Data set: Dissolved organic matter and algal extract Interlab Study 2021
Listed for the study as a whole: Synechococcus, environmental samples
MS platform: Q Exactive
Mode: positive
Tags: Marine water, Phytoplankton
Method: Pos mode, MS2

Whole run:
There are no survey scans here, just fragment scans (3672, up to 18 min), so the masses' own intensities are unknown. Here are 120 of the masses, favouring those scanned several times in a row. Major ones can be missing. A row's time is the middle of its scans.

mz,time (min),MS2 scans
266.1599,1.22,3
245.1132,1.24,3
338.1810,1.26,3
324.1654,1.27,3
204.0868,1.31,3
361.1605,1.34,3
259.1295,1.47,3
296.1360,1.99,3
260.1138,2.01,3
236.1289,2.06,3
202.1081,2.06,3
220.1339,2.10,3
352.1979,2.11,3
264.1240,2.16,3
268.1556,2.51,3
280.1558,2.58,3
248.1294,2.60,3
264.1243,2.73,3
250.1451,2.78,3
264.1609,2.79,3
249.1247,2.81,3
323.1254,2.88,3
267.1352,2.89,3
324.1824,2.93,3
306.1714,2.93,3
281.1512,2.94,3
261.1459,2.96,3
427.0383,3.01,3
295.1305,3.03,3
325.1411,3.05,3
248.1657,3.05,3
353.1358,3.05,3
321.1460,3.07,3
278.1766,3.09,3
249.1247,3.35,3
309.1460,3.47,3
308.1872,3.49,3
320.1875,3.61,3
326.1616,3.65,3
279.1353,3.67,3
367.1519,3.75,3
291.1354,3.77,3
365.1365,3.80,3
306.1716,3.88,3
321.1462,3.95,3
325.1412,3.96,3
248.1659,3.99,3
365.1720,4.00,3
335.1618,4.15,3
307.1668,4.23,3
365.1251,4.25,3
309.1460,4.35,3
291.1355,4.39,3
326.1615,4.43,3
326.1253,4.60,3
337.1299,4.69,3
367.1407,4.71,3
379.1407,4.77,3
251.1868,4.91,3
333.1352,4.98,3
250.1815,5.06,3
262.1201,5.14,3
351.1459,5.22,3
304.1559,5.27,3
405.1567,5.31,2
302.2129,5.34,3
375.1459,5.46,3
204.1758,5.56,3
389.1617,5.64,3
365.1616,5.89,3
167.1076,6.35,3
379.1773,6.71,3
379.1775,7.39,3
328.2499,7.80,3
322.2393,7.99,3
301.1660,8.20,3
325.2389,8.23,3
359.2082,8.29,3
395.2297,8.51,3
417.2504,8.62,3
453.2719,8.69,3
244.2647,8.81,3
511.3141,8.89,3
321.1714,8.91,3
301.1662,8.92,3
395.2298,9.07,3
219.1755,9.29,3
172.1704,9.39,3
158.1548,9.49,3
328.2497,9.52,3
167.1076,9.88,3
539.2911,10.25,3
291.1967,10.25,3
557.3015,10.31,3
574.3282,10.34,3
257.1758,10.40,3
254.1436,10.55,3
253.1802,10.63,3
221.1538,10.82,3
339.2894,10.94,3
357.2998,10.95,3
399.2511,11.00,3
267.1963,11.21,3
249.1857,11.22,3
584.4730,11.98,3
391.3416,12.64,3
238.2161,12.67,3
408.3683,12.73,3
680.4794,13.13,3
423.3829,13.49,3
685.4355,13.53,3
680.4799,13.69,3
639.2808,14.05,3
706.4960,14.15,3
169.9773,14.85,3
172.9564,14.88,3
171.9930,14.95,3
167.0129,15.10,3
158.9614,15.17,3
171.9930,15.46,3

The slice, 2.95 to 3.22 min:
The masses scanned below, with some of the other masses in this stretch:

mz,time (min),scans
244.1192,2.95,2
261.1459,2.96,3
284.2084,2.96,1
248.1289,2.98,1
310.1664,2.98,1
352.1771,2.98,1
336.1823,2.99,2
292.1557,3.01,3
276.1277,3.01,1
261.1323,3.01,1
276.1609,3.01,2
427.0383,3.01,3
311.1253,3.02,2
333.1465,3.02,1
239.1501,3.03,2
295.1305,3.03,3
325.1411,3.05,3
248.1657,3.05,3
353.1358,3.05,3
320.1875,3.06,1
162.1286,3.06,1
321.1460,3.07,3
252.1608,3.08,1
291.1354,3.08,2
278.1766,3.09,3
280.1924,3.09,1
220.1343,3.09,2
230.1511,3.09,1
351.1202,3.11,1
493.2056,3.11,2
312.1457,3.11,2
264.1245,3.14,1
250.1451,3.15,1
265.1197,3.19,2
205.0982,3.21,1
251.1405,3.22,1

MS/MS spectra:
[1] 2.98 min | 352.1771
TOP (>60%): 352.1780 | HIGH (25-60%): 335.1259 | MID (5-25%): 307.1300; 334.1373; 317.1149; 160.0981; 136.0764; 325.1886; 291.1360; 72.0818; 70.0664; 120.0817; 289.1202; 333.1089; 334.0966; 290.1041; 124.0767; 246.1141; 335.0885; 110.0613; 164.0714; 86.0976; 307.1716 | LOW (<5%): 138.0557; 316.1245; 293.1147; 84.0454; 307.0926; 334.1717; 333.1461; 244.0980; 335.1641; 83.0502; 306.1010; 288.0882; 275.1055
Best ion formula, uncertain: C18H26NO6+. This spectrum alone may not be enough to confirm it.

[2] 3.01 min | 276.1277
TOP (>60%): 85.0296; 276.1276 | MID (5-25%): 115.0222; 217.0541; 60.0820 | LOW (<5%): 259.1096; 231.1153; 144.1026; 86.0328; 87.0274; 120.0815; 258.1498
Best ion formula, uncertain: C12H22NO4S+.
Peaks: 60.0820 C3H10N+ | 85.0296 C4H5O2+ (C8H17NO2S lost) | 115.0222 C5H7OS+ (C7H15NO3 lost) | 217.0541 C9H13O4S+ (C3H9N lost) | 276.1276 C12H22NO4S+ (precursor)

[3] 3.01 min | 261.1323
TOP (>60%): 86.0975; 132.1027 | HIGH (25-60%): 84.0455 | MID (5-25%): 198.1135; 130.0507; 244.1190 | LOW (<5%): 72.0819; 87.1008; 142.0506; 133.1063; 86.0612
Fragments with one fitting formula: 86.0975 C5H12N+, 84.0455 C4H6NO+. Commonly read as 86.0975 (leucine or isoleucine immonium), 84.0455 (glutamate or glutamine fragment), though other structures fit. No confident formula. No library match.

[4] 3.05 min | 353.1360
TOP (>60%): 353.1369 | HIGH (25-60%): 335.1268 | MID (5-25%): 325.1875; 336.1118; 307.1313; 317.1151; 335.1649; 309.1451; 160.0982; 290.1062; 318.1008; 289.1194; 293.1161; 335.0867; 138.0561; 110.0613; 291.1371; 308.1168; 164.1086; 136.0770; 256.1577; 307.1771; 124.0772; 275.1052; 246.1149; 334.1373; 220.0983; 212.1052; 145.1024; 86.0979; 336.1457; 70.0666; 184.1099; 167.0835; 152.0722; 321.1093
Best ion formula, uncertain: C16H21N2O7+.
Peaks: 86.0979 C5H12N+ | 110.0613 C6H8NO+ | 124.0772 C7H10NO+ | 136.0770 C8H10NO+ | 138.0561 C7H8NO2+ | 145.1024 C11H13+ | 152.0722 C8H10NO2+ | 160.0982 C7H14NO3+ (C9H7NO4 lost) | 164.1086 C10H14NO+ (C6H7NO6 lost) | 167.0835 C8H11N2O2+ (C8H10O5 lost) | 212.1052 C11H16O4+• | 220.0983 C12H14NO3+ (C4H7NO4 lost) | 246.1149 C14H16NO3+ (C2H5NO4 lost) | 275.1052 C14H15N2O4+ (C2H6O3 lost) | 289.1194 C15H17N2O4+ (CH2O2 + H2O lost) | 291.1371 C15H19N2O4+ (CH2O3 lost) | 293.1161 C14H17N2O5+ (C2H4O2 lost) | 307.1313 C15H19N2O5+ (CH2O2 lost) | 309.1451 C15H21N2O5+ (CO2 lost) | 317.1151 C16H17N2O5+ (2 H2O lost) | 318.1008 C16H16NO6+ (H2O + NH3 lost) | 321.1093 C15H17N2O6+ (CH4O lost) | 335.1268 C16H19N2O6+ (H2O lost) | 336.1118 C16H18NO7+ (NH3 lost) | 353.1369 C16H21N2O7+ (precursor)

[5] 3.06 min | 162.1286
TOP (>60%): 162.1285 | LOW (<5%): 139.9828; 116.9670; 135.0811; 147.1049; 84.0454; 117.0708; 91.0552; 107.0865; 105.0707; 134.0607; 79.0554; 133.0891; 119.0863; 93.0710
Composition C11H16N+; not identified further.

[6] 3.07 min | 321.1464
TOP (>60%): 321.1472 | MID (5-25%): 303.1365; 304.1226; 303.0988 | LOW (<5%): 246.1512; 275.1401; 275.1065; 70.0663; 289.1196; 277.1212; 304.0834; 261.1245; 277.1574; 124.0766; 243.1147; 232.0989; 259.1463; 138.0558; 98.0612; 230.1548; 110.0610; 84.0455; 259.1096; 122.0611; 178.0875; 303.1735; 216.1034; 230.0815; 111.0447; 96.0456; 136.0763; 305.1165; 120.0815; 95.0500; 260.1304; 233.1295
Best ion formula, uncertain: C16H21N2O5+.
Peaks: 70.0663 C4H8N+ | 84.0455 C4H6NO+ | 95.0500 C6H7O+ | 96.0456 C5H6NO+ | 98.0612 C5H8NO+ | 110.0610 C6H8NO+ | 111.0447 C6H7O2+ | 120.0815 C8H10N+ | 122.0611 C7H8NO+ (C9H13NO4 lost) | 124.0766 C7H10NO+ (C9H11NO4 lost) | 136.0763 C8H10NO+ (C8H11NO4 lost) | 138.0558 C7H8NO2+ (C9H13NO3 lost) | 178.0875 C10H12NO2+ (C6H9NO3 lost) | 216.1034 C13H14NO2+ (C3H7NO3 lost) | 230.0815 C13H12NO3+ (C3H9NO2 lost) | 230.1548 C15H20NO+ (CHNO4 lost) | 232.0989 C13H14NO3+ (C3H7NO2 lost) | 233.1295 C13H17N2O2+ (C3H4O3 lost) | 243.1147 C14H15N2O2+ (C2H6O3 lost) | 246.1512 C15H20NO2+ (CHNO3 lost) | 259.1096 C14H15N2O3+ (C2H6O2 lost) | 259.1463 C15H19N2O2+ (CH2O3 lost) | 260.1304 C15H18NO3+ (CH3NO2 lost) | 261.1245 C14H17N2O3+ (C2H4O2 lost) | 275.1401 C15H19N2O3+ (CH2O2 lost) | 277.1212 C14H17N2O4+ (C2H4O lost) | 277.1574 C15H21N2O3+ (CO2 lost) | 289.1196 C15H17N2O4+ (CH4O lost) | 303.1365 C16H19N2O4+ (H2O lost) | 305.1165 C15H17N2O5+ (CH4 lost) | 321.1472 C16H21N2O5+ (precursor)

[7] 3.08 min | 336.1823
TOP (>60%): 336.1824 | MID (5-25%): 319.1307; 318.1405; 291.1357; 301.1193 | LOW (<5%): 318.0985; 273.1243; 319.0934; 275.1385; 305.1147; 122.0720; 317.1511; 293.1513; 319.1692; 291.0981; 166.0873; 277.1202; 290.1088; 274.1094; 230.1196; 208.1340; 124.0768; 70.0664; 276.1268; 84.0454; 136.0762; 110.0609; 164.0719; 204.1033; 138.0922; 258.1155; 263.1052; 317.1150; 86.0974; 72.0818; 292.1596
Best ion formula, uncertain: C18H26NO5+. This spectrum alone may not be enough to confirm it.

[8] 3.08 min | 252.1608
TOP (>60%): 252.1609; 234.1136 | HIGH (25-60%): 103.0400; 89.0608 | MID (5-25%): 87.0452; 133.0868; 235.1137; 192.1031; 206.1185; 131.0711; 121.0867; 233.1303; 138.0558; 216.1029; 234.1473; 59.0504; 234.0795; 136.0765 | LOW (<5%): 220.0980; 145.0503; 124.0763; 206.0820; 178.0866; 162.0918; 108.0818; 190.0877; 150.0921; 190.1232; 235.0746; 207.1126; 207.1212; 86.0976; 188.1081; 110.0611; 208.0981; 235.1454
Ion C14H22NO3+, likely [M+H]+ of C14H21NO3; structure open.
Peaks: 59.0504 C3H7O+ (C11H15NO2 lost) | 87.0452 C4H7O2+ (C10H15NO lost) | 103.0400 C4H7O3+ (C10H15N lost) | 108.0818 C7H10N+ (C7H12O3 lost) | 124.0763 C7H10NO+ (C7H12O2 lost) | 131.0711 C6H11O3+ (C8H11N lost) | 136.0765 C8H10NO+ (C6H12O2 lost) | 138.0558 C7H8NO2+ (C7H14O lost) | 150.0921 C9H12NO+ (C5H10O2 lost) | 162.0918 C10H12NO+ (C4H10O2 lost) | 178.0866 C10H12NO2+ (C4H10O lost) | 190.0877 C11H12NO2+ | 190.1232 C12H16NO+ (C2H6O2 lost) | 192.1031 C11H14NO2+ (C3H8O lost) | 206.1185 C12H16NO2+ (C2H6O lost) | 252.1609 C14H22NO3+ (precursor)

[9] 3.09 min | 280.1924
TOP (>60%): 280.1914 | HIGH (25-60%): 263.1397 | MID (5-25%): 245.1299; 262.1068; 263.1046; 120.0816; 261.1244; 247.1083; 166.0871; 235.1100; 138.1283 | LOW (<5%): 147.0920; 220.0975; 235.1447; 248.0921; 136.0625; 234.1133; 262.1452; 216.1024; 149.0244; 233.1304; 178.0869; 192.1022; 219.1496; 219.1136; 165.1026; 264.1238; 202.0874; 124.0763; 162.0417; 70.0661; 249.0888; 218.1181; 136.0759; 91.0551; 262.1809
Best ion formula, uncertain: C16H26NO3+.

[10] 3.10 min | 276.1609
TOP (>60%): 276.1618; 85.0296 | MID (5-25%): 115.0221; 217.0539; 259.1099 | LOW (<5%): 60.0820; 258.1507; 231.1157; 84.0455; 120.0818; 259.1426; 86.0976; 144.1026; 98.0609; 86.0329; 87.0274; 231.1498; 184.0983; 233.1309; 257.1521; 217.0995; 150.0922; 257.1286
Best ion formula, uncertain: C16H22NO3+.
Peaks: 60.0820 C3H10N+ | 84.0455 C4H6NO+ (C12H16O2 lost) | 85.0296 C4H5O2+ (C12H17NO lost) | 86.0976 C5H12N+ (C11H10O3 lost) | 120.0818 C8H10N+ (C8H12O3 lost) | 258.1507 C16H20NO2+ (H2O lost) | 276.1618 C16H22NO3+ (precursor)

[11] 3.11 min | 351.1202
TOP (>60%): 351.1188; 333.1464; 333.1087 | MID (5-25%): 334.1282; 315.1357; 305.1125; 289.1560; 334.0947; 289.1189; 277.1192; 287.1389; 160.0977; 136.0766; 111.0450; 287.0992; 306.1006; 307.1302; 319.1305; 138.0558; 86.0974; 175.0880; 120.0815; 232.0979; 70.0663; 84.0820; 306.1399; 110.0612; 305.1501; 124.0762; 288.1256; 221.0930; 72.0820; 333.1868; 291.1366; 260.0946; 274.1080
Best ion formula, uncertain: C16H19N2O7+.
Peaks: 70.0663 C4H8N+ | 72.0820 C4H10N+ | 84.0820 C5H10N+ | 86.0974 C5H12N+ | 110.0612 C6H8NO+ | 111.0450 C6H7O2+ | 120.0815 C8H10N+ | 124.0762 C7H10NO+ | 136.0766 C8H10NO+ | 138.0558 C7H8NO2+ | 160.0977 C7H14NO3+ (C9H5NO4 lost) | 175.0880 C10H11N2O+ (C6H8O6 lost) | 221.0930 C11H13N2O3+ (C5H6O4 lost) | 232.0979 C13H14NO3+ (C3H5NO4 lost) | 260.0946 C14H14NO4+ (C2H5NO3 lost) | 274.1080 C15H16NO4+ (CH3NO3 lost) | 277.1192 C14H17N2O4+ (C2H2O3 lost) | 289.1189 C15H17N2O4+ (CH2O3 lost) | 306.1006 C15H16NO6+ (CH3NO lost) | 307.1302 C15H19N2O5+ (CO2 lost) | 333.1087 C16H17N2O6+ (H2O lost) | 334.0947 C16H16NO7+ (NH3 lost) | 351.1188 C16H19N2O7+ (precursor)

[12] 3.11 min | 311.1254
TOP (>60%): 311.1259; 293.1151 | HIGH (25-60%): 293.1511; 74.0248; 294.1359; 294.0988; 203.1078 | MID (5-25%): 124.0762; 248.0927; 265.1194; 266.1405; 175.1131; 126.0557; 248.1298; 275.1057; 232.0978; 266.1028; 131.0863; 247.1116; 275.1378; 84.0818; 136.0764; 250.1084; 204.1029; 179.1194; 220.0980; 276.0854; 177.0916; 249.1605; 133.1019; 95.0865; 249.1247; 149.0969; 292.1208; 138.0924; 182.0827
Ion C14H19N2O6+, likely [M+H]+ of C14H18N2O6; structure open.
Structure candidates for C14H18N2O6 [M+H]+, most likely first: O=C(O)CCCCN=CC=C1C=C(C(=O)O)NC(C(=O)O)C1: 30% | Glutamyltyrosine, NC(CCC(=O)NC(Cc1ccc(O)cc1)C(=O)O)C(=O)O: 6% | none of these: 64%
Peaks: 74.0248 C2H4NO2+ | 84.0818 C5H10N+ | 95.0865 C7H11+ | 124.0762 C7H10NO+ (C7H9NO5 lost) | 126.0557 C6H8NO2+ (C8H11NO4 lost) | 131.0863 C10H11+ (C4H8N2O6 lost) | 136.0764 C8H10NO+ (C6H9NO5 lost) | 138.0924 C8H12NO+ (C6H7NO5 lost) | 149.0969 C10H13O+ (C4H6N2O5 lost) | 175.1131 C12H15O+ (C2H4N2O5 lost) | 177.0916 C11H13O2+ (C3H6N2O4 lost) | 179.1194 C10H15N2O+ (C4H4O5 lost) | 182.0827 C9H12NO3+ (C5H7NO3 lost) | 203.1078 C13H15O2+ (CH4N2O4 lost) | 204.1029 C12H14NO2+ (C2H5NO4 lost) | 220.0980 C12H14NO3+ (C2H5NO3 lost) | 232.0978 C13H14NO3+ (CH5NO3 lost) | 248.0927 C13H14NO4+ (CH5NO2 lost) | 249.1247 C13H17N2O3+ (CH2O3 lost) | 250.1084 C13H16NO4+ (CH3NO2 lost) | 265.1194 C13H17N2O4+ (CH2O2 lost) | 266.1028 C13H16NO5+ (CH3NO lost) | 275.1057 C14H15N2O4+ (2 H2O lost) | 293.1151 C14H17N2O5+ (H2O lost) | 294.0988 C14H16NO6+ (NH3 lost) | 311.1259 C14H19N2O6+ (precursor)

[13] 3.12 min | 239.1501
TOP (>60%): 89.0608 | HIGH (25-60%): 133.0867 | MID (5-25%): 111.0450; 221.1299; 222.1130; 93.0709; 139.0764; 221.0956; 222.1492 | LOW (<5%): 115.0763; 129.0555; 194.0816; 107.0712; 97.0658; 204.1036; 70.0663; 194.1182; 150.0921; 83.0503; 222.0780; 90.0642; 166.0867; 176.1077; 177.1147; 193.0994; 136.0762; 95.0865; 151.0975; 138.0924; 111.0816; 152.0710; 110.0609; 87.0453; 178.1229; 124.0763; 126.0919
Tentatively pentaethylene glycol, OCCOCCOCCOCCOCCO or a related isomer (C10H22O6, [M+H]+).
Structure candidates for C10H22O6 [M+H]+, most likely first: pentaethylene glycol, OCCOCCOCCOCCOCCO: 43% | 4-[2-[2-(2-hydroxyethoxy)ethoxy]ethoxy]butane-1,3-diol, OCCOCCOCCOCC(O)CCO: 4% | 2-[2-[1-[2-(2-hydroxyethoxy)ethoxy]ethoxy]ethoxy]ethanol, CC(OCCOCCO)OCCOCCO: 3% | none of these: 50%
Peaks: 89.0608 C4H9O2+ (C6H14O4 lost) | 93.0709 C7H9+ | 111.0450 C6H7O2+ | 115.0763 C6H11O2+ | 129.0555 C6H9O3+ | 139.0764 C8H11O2+

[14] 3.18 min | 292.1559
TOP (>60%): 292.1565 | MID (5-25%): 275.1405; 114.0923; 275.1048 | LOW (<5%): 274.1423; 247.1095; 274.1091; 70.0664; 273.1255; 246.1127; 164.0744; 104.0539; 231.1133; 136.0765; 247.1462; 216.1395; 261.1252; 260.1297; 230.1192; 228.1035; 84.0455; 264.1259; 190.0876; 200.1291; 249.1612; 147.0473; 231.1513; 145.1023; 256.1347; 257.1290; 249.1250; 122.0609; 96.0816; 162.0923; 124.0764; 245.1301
Ion C16H22NO4+, likely [M+H]+ of C16H21NO4; structure open.

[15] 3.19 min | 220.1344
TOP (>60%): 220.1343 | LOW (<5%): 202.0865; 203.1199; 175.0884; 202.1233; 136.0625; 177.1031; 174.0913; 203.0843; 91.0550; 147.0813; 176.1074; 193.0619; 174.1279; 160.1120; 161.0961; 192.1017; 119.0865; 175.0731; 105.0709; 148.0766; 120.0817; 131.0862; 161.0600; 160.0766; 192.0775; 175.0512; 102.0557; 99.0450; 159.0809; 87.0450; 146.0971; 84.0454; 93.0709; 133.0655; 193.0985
Ion C13H18NO2+, likely [M+H]+ of C13H17NO2; structure open.
Peaks: 84.0454 C4H6NO+ (C9H12O lost) | 87.0450 C4H7O2+ (C9H11N lost) | 91.0550 C7H7+ (C6H11NO2 lost) | 93.0709 C7H9+ (C6H9NO2 lost) | 99.0450 C5H7O2+ (C8H11N lost) | 102.0557 C4H8NO2+ (C9H10 lost) | 105.0709 C8H9+ (C5H9NO2 lost) | 119.0865 C9H11+ (C4H7NO2 lost) | 120.0817 C8H10N+ (C5H8O2 lost) | 131.0862 C10H11+ (C3H7NO2 lost) | 133.0655 C9H9O+ (C4H9NO lost) | 146.0971 C10H12N+ (C3H6O2 lost) | 147.0813 C10H11O+ (C3H7NO lost) | 148.0766 C9H10NO+ (C4H8O lost) | 159.0809 C11H11O+ (C2H7NO lost) | 160.0766 C10H10NO+ (C3H8O lost) | 160.1120 C11H14N+ (C2H4O2 lost) | 161.0600 C10H9O2+ (C3H9N lost) | 161.0961 C11H13O+ (C2H5NO lost) | 174.0913 C11H12NO+ (C2H6O lost) | 174.1279 C12H16N+ (CH2O2 lost) | 176.1074 C11H14NO+ (C2H4O lost) | 202.1233 C13H16NO+ (H2O lost) | 220.1343 C13H18NO2+ (precursor)

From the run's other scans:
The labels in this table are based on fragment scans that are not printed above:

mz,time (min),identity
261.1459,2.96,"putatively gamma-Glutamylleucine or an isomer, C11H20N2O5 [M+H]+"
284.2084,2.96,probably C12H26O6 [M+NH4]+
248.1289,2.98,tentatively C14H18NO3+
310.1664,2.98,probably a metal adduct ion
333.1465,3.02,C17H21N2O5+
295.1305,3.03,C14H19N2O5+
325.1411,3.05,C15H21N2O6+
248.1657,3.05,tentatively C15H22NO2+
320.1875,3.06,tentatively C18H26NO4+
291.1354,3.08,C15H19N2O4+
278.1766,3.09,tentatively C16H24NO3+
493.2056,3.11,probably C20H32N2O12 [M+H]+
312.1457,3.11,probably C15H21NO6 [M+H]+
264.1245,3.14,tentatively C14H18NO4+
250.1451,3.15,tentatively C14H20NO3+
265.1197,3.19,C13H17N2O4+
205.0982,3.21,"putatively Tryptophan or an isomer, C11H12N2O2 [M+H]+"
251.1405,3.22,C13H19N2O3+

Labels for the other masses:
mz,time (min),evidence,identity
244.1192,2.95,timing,probably [M+H-NH3]+ of the molecule that gives 261.1459 (putatively gamma-Glutamylleucine or an isomer)
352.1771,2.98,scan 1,tentatively C18H26NO6+
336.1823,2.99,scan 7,tentatively C18H26NO5+
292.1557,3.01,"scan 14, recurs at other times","probably C16H21NO4 [M+H]+ (perhaps background, or a peak's tail)"
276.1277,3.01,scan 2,tentatively C12H22NO4S+
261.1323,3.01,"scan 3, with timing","probably [M+Na]+ of the molecule that gives 239.1501 (tentatively pentaethylene glycol or an isomer), usually a lab contaminant"
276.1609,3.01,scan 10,tentatively C16H22NO3+
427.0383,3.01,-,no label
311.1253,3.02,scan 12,probably C14H18N2O6 [M+H]+
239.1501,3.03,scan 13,"tentatively pentaethylene glycol or an isomer, C10H22O6 [M+H]+, usually a lab contaminant"
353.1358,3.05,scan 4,tentatively C16H21N2O7+
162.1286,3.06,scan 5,probably C11H16N+
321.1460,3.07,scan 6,tentatively C16H21N2O5+
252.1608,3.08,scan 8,probably C14H21NO3 [M+H]+
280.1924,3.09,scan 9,tentatively C16H26NO3+
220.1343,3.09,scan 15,probably C13H17NO2 [M+H]+
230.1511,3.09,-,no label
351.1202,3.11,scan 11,tentatively C16H19N2O7+

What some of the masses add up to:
- At 2.96 min, 2 masses probably come from one molecule, putatively gamma-Glutamylleucine or an isomer (C11H20N2O5): 261.1459 [M+H]+ and 244.1192 [M+H-NH3]+.
- At 3.03 min, 2 masses probably come from one molecule, tentatively pentaethylene glycol or an isomer (C10H22O6), usually a lab contaminant: 239.1501 [M+H]+ and 261.1323 [M+Na]+.